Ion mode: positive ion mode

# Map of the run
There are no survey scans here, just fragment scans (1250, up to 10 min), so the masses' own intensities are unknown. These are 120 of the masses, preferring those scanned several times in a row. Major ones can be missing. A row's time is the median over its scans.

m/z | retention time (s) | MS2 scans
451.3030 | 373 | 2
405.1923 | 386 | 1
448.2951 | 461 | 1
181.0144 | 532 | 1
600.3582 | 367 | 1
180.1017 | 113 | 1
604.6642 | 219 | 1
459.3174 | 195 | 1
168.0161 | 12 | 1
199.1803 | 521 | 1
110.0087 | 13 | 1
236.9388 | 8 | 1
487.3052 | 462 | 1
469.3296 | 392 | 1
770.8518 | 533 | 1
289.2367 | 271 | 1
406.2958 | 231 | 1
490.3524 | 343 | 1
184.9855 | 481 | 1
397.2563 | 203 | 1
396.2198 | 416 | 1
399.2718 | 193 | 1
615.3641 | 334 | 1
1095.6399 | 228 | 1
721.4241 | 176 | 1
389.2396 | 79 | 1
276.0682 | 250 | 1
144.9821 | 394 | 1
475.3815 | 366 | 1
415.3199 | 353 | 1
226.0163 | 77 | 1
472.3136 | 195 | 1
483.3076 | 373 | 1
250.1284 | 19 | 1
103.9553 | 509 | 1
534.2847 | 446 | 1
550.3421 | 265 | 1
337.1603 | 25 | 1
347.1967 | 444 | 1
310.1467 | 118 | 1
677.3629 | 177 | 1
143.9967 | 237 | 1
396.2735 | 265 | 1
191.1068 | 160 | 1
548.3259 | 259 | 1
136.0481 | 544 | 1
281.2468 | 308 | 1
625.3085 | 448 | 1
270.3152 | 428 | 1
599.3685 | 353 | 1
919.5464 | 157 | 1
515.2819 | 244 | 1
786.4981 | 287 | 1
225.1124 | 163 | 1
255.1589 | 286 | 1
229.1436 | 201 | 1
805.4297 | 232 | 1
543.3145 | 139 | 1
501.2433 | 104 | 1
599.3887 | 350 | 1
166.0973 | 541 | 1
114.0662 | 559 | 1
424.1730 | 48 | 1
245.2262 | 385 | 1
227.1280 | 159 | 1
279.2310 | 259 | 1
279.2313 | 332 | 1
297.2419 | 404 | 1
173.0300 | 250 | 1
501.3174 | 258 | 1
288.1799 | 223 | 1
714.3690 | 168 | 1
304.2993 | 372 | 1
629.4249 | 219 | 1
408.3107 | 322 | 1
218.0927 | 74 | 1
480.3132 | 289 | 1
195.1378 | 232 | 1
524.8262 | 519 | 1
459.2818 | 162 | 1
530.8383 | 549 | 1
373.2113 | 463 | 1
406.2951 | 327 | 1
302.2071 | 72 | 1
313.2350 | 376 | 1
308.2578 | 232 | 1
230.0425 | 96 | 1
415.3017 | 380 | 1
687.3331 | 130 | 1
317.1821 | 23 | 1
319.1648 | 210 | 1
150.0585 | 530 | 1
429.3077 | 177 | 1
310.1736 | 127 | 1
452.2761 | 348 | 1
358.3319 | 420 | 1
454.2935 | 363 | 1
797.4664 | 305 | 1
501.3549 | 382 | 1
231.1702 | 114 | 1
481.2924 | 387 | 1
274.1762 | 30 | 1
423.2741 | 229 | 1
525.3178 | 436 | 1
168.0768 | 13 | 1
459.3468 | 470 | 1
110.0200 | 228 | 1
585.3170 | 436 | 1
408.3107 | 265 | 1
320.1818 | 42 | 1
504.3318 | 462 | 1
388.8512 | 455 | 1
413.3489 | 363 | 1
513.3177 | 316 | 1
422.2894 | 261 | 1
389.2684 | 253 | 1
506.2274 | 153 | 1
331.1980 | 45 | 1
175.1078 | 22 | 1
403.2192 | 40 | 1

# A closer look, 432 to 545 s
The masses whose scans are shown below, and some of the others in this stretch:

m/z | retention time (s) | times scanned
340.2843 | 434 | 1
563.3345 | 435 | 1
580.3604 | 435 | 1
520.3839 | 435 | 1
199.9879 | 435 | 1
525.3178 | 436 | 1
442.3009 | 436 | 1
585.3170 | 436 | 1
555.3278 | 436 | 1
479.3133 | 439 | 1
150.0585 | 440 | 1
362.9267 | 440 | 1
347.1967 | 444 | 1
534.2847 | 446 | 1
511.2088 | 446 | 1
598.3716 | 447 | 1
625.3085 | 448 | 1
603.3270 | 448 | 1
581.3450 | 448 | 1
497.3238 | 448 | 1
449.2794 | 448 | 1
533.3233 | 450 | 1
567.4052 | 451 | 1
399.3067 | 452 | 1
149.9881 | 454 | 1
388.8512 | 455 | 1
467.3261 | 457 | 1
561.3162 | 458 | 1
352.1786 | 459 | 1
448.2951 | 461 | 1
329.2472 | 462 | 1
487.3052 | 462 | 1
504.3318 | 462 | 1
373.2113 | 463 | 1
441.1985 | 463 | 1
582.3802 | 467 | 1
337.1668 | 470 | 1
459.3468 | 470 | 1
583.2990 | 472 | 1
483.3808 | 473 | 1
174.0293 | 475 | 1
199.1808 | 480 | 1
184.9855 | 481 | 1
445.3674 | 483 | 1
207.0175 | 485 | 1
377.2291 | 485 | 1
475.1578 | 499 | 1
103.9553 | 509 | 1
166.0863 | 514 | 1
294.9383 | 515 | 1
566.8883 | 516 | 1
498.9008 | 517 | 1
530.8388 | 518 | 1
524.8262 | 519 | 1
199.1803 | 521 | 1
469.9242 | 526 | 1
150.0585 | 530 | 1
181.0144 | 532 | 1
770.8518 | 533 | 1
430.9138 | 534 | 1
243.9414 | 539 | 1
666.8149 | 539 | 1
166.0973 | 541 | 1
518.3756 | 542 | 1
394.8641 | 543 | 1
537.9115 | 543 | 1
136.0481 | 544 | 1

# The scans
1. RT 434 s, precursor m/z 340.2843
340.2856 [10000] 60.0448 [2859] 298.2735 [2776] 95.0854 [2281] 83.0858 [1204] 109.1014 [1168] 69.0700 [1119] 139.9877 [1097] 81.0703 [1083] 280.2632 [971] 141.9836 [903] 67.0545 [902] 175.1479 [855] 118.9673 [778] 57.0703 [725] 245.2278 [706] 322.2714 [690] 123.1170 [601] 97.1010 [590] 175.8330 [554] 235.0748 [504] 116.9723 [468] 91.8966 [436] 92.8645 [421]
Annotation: The ion is C20H38NO3+.
Peak assignments: 340.2856 = C20H38NO3+ (precursor); 298.2735 = C18H36NO2+ (C2H2O lost); 280.2632 = C18H34NO+ (C2H4O2 lost); 245.2278 = C18H29+; 175.1479 = C13H19+; 123.1170 = C9H15+; 109.1014 = C8H13+; 97.1010 = C7H13+; 95.0854 = C7H11+; 83.0858 = C6H11+; 81.0703 = C6H9+; 69.0700 = C5H9+; 67.0545 = C5H7+; 60.0448 = C2H6NO+; 57.0703 = C4H9+

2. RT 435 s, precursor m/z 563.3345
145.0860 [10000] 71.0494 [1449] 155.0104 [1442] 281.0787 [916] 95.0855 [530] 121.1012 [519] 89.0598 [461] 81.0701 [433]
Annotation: Tentative composition C28H52O9P+.
Peak assignments: 281.0787 = C10H18O7P+; 155.0104 = C3H8O5P+; 145.0860 = C7H13O3+; 121.1012 = C9H13+; 95.0855 = C7H11+; 89.0598 = C4H9O2+; 81.0701 = C6H9+; 71.0494 = C4H7O+

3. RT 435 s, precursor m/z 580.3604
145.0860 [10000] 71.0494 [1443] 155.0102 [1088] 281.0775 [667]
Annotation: The ion is C28H55NO9P+.
Peak assignments: 281.0775 = C10H18O7P+; 155.0102 = C3H8O5P+; 145.0860 = C7H13O3+; 71.0494 = C4H7O+

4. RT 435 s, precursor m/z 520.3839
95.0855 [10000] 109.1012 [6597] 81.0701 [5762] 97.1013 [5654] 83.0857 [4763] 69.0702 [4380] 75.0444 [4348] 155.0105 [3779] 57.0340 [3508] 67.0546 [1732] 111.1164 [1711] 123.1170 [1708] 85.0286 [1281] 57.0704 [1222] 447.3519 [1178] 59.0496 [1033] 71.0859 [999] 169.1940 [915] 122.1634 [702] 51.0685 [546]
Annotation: Formula candidates: C27H54NO8+ 0.70. If C27H54NO8+: assigned ions: 123.1170 C9H15+, 111.1164 C8H15+, 109.1012 C8H13+, 97.1013 C7H13+, 95.0855 C7H11+, 85.0286 C4H5O2+, 83.0857 C6H11+, 81.0701 C6H9+, 75.0444 C3H7O2+, 71.0859 C5H11+, 69.0702 C5H9+, 67.0546 C5H7+, 59.0496 C3H7O+, 57.0704 C4H9+, 57.0340 C3H5O+.

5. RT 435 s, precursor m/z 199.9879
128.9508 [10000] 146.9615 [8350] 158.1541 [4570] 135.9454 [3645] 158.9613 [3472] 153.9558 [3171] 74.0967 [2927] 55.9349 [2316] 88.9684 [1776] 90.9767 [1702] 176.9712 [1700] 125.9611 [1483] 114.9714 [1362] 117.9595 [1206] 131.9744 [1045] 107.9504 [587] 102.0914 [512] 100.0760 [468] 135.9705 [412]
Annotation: Likely inorganic or metal-containing ion.

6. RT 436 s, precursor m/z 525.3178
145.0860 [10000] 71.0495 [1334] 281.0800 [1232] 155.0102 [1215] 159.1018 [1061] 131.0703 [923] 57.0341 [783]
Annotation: Tentative composition C25H50O9P+.
Peak assignments: 159.1018 = C8H15O3+; 155.0102 = C3H8O5P+; 145.0860 = C7H13O3+; 131.0703 = C6H11O3+; 71.0495 = C4H7O+; 57.0341 = C3H5O+

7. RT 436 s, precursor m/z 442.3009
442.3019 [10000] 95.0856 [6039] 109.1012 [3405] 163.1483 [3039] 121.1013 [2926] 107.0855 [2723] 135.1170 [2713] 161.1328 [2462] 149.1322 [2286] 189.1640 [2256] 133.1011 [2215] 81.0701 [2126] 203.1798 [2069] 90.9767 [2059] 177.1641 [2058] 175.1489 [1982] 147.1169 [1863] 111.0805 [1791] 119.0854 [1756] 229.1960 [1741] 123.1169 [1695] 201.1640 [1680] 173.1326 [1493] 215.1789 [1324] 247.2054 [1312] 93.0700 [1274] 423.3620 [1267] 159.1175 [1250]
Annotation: Tentative composition C26H42NaO4+. The selected precursor is its M+1 isotope peak.

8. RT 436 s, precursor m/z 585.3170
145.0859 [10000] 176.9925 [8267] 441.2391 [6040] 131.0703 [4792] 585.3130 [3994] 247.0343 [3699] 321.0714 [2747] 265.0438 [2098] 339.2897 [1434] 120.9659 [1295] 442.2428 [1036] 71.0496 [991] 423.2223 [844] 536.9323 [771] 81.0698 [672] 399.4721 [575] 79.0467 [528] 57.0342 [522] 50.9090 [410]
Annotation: The ion is C28H51NaO9P+. Another ion of the same compound would help confirm this.
Peak assignments: 585.3130 = C28H51NaO9P+ (precursor); 339.2897 = C21H39O3+; 265.0438 = C7H15NaO7P+; 247.0343 = C7H13NaO6P+; 176.9925 = C3H7NaO5P+; 145.0859 = C7H13O3+; 131.0703 = C6H11O3+; 81.0698 = C6H9+; 71.0496 = C4H7O+; 57.0342 = C3H5O+

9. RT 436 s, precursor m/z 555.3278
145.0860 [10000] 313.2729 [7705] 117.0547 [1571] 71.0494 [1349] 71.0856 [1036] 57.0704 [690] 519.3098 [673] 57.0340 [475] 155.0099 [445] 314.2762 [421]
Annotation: C26H52O10P+; most likely C26H51O10P as [M+H]+. No structure assigned. Likely class: Glycerophospholipids.
Peak assignments: 519.3098 = C26H48O8P+ (2 H2O lost); 313.2729 = C19H37O3+; 155.0099 = C3H8O5P+; 145.0860 = C7H13O3+; 117.0547 = C5H9O3+; 71.0856 = C5H11+; 71.0494 = C4H7O+; 57.0704 = C4H9+; 57.0340 = C3H5O+

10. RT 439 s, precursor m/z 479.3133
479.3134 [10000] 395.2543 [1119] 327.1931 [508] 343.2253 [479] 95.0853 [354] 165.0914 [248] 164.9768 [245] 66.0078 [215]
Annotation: C29H44NaO4+; most likely C29H44O4 as [M+Na]+. No structure assigned. A better scan would help confirm this.
Peak assignments: 479.3134 = C29H44NaO4+ (precursor); 395.2543 = C24H36NaO3+ (C5H8O lost); 343.2253 = C20H32NaO3+; 327.1931 = C19H28NaO3+; 165.0914 = C10H13O2+; 95.0853 = C7H11+

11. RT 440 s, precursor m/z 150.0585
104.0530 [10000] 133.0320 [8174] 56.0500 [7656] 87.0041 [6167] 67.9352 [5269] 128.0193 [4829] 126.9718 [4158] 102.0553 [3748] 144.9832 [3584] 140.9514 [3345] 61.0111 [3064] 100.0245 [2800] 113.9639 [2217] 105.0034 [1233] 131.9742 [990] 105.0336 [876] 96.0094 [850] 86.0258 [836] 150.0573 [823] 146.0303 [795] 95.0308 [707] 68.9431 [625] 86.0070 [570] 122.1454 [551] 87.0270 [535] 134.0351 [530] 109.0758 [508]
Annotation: [M+H]+ of C5H11NO2S: Methionine, CSCCC(N)C(=O)O.

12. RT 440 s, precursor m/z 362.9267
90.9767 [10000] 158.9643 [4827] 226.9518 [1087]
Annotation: Likely salt cluster ion.

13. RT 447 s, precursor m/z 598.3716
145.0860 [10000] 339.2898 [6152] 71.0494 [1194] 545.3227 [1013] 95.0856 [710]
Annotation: Tentative composition C28H57NO10P+.
Peak assignments: 545.3227 = C28H50O8P+ (2 H2O + NH3 lost); 339.2898 = C21H39O3+; 145.0860 = C7H13O3+; 95.0856 = C7H11+; 71.0494 = C4H7O+

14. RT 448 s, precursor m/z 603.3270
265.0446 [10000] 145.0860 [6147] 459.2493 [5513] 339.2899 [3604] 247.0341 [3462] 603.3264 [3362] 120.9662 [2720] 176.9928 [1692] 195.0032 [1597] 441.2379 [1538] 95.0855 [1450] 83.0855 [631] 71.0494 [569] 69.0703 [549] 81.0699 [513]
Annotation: Tentative composition C28H53NaO10P+.
Peak assignments: 603.3264 = C28H53NaO10P+ (precursor); 441.2379 = C21H39NaO6P+; 339.2899 = C21H39O3+; 265.0446 = C7H15NaO7P+; 247.0341 = C7H13NaO6P+; 195.0032 = C3H9NaO6P+; 176.9928 = C3H7NaO5P+; 145.0860 = C7H13O3+; 95.0855 = C7H11+; 83.0855 = C6H11+; 81.0699 = C6H9+; 71.0494 = C4H7O+; 69.0703 = C5H9+

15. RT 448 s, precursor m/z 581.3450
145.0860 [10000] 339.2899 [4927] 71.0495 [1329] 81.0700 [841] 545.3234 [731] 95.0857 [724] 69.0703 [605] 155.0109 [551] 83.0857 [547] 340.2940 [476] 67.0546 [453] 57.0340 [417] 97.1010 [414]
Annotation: C28H54O10P+; most likely C28H53O10P as [M+H]+. No structure assigned.
Peak assignments: 545.3234 = C28H50O8P+ (2 H2O lost); 339.2899 = C21H39O3+; 155.0109 = C3H8O5P+; 145.0860 = C7H13O3+; 97.1010 = C7H13+; 95.0857 = C7H11+; 83.0857 = C6H11+; 81.0700 = C6H9+; 71.0495 = C4H7O+; 69.0703 = C5H9+; 67.0546 = C5H7+; 57.0340 = C3H5O+

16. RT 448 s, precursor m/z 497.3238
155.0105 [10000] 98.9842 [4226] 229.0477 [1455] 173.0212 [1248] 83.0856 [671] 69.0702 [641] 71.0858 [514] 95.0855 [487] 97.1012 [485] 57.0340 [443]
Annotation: [M+H]+ of LPG O-18:1, C24H49O8P.
Peak assignments: 229.0477 = C6H14O7P+; 173.0212 = C3H10O6P+; 155.0105 = C3H8O5P+; 98.9842 = H4O4P+; 97.1012 = C7H13+; 95.0855 = C7H11+; 83.0856 = C6H11+; 71.0858 = C5H11+; 69.0702 = C5H9+; 57.0340 = C3H5O+

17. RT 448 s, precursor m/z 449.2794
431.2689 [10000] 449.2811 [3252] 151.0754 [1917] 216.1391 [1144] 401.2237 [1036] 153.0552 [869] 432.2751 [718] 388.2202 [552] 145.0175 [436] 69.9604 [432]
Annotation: The ion is C28H37N2O3+.
Peak assignments: 449.2811 = C28H37N2O3+ (precursor); 431.2689 = C28H35N2O2+ (H2O lost); 401.2237 = C26H29N2O2+; 216.1391 = C14H18NO+; 153.0552 = C8H9O3+; 151.0754 = C9H11O2+

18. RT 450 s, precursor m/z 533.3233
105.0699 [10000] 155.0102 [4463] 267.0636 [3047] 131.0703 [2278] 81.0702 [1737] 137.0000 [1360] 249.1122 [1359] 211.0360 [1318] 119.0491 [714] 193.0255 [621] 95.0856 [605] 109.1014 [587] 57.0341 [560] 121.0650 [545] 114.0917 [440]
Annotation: Tentative composition C27H50O8P+. Another ion of the same compound would help confirm this.
Peak assignments: 267.0636 = C9H16O7P+; 249.1122 = C14H17O4+; 211.0360 = C6H12O6P+; 193.0255 = C6H10O5P+; 155.0102 = C3H8O5P+; 137.0000 = C3H6O4P+; 131.0703 = C6H11O3+; 121.0650 = C8H9O+; 119.0491 = C8H7O+; 109.1014 = C8H13+; 105.0699 = C8H9+; 95.0856 = C7H11+; 81.0702 = C6H9+; 57.0341 = C3H5O+

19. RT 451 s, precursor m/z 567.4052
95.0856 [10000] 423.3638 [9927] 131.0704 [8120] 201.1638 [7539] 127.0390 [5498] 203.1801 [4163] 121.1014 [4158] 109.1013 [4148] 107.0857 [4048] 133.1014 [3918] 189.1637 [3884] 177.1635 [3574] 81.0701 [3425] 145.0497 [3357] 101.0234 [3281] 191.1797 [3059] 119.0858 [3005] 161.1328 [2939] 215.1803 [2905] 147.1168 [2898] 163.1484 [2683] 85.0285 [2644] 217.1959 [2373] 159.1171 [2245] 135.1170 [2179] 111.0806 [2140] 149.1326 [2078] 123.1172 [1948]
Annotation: The ion is C36H55O5+. Likely class: Prenol lipids.
Peak assignments: 423.3638 = C30H47O+; 217.1959 = C16H25+; 215.1803 = C16H23+; 203.1801 = C15H23+; 201.1638 = C15H21+; 191.1797 = C14H23+; 189.1637 = C14H21+; 177.1635 = C13H21+; 163.1484 = C12H19+; 161.1328 = C12H17+; 159.1171 = C12H15+; 149.1326 = C11H17+; 147.1168 = C11H15+; 145.0497 = C6H9O4+; 135.1170 = C10H15+; 133.1014 = C10H13+; 131.0704 = C6H11O3+; 127.0390 = C6H7O3+; 123.1172 = C9H15+; 121.1014 = C9H13+; 119.0858 = C9H11+; 111.0806 = C7H11O+; 109.1013 = C8H13+; 107.0857 = C8H11+; 101.0234 = C4H5O3+; 95.0856 = C7H11+; 85.0285 = C4H5O2+; 81.0701 = C6H9+

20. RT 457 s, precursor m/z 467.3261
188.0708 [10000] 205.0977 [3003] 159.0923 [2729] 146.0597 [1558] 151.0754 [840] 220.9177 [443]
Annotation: A weak lead: FA 18:2 amide of tryptophan, C29H42N2O3, [M+H]+.
Peak assignments: 205.0977 = C11H13N2O2+; 188.0708 = C11H10NO2+; 159.0923 = C10H11N2+; 151.0754 = C9H11O2+; 146.0597 = C9H8NO+

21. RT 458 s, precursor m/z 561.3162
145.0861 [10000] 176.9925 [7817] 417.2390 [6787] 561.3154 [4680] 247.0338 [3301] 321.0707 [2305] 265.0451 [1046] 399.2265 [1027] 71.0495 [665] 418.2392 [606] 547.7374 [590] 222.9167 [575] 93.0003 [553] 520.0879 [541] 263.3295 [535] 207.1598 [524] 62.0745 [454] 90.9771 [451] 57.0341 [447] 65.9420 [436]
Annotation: Tentative composition C26H51NaO9P+.
Peak assignments: 561.3154 = C26H51NaO9P+ (precursor); 399.2265 = C19H37NaO5P+; 321.0707 = C10H19NaO8P+; 265.0451 = C7H15NaO7P+; 247.0338 = C7H13NaO6P+; 207.1598 = C10H23O4+; 176.9925 = C3H7NaO5P+; 145.0861 = C7H13O3+; 71.0495 = C4H7O+; 57.0341 = C3H5O+

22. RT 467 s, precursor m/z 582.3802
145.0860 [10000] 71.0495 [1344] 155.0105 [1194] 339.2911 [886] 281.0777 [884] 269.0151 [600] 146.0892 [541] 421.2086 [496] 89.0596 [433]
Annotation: Tentative composition C28H57NO9P+.
Peak assignments: 339.2911 = C21H39O3+; 281.0777 = C10H18O7P+; 155.0105 = C3H8O5P+; 145.0860 = C7H13O3+; 89.0596 = C4H9O2+; 71.0495 = C4H7O+

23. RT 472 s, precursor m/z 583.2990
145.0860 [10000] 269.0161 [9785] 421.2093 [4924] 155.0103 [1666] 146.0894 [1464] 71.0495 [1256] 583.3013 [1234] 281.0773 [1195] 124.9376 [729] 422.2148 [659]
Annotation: Small ions: 145.0860 C7H13O3+, 71.0495 C4H7O+. Formula candidates: C25H48N2O11P+ 0.24.

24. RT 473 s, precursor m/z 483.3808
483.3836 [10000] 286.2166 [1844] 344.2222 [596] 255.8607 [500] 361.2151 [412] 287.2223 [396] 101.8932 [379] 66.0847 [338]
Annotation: Tentative composition C30H52NaO3+. A better scan would help confirm this.

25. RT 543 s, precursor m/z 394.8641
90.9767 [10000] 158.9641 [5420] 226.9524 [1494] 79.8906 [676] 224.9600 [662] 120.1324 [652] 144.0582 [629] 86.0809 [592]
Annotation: Likely inorganic or metal-containing ion.

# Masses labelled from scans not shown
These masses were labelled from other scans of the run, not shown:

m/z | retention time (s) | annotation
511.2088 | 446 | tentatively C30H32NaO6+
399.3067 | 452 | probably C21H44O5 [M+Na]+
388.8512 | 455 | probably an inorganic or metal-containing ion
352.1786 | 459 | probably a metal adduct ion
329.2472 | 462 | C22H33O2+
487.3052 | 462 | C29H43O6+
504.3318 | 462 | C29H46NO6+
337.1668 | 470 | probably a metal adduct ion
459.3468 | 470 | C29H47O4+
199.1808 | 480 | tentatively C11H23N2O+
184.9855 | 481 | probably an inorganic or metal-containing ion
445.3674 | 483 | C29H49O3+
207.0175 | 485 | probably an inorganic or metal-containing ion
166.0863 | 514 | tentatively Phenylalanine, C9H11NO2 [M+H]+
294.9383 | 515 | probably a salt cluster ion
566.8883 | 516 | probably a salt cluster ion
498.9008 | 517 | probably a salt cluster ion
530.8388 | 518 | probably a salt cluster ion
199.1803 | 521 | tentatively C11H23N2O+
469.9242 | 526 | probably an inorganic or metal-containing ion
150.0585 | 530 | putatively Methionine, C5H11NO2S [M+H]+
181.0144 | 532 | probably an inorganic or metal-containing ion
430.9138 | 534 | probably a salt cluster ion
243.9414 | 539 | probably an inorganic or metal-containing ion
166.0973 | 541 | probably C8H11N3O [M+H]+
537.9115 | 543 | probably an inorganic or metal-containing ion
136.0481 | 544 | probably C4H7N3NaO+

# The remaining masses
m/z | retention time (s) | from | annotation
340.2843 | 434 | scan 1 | C20H38NO3+
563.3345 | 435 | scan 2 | tentatively C28H52O9P+
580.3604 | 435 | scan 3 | C28H55NO9P+
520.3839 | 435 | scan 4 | not assigned
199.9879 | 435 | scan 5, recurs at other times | probably an inorganic or metal-containing ion (perhaps background, or a peak's tail)
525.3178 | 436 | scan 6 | tentatively C25H50O9P+
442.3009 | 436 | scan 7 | perhaps an isotope peak of C26H42NaO4+
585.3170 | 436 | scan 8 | probably C28H51NaO9P+
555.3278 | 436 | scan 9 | probably C26H51O10P [M+H]+
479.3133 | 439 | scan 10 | probably C29H44O4 [M+Na]+
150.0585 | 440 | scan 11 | likely Methionine, C5H11NO2S [M+H]+
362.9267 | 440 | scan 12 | probably a salt cluster ion
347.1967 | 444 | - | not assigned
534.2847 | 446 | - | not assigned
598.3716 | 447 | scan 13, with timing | probably [M+NH4]+ of the molecule that gives 581.3450 (C28H53O10P)
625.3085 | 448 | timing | probably [M+2Na-H]+ of the molecule that gives 581.3450 (C28H53O10P)
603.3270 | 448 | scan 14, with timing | probably [M+Na]+ of the molecule that gives 581.3450 (C28H53O10P)
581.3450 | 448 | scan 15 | probably C28H53O10P [M+H]+
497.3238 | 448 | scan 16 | LPG O-18:1, C24H49O8P [M+H]+
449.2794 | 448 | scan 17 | C28H37N2O3+
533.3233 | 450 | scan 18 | tentatively C27H50O8P+
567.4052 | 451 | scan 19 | C36H55O5+
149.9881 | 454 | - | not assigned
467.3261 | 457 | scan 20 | tentatively FA 18:2 amide of tryptophan, C29H42N2O3 [M+H]+
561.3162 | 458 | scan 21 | tentatively C26H51NaO9P+
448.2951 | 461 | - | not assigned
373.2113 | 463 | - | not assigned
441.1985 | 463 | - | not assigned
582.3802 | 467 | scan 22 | tentatively C28H57NO9P+
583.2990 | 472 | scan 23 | not assigned
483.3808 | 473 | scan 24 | tentatively C30H52NaO3+
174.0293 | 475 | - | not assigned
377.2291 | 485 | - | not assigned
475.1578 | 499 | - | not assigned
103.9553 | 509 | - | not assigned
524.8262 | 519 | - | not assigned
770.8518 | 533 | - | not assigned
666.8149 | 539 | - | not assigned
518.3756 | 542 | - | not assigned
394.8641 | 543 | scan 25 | probably an inorganic or metal-containing ion

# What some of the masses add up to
- At 448 s, 4 masses probably come from one molecule, C28H53O10P: 581.3450 [M+H]+, 603.3270 [M+Na]+, 598.3716 [M+NH4]+ and 625.3085 [M+2Na-H]+.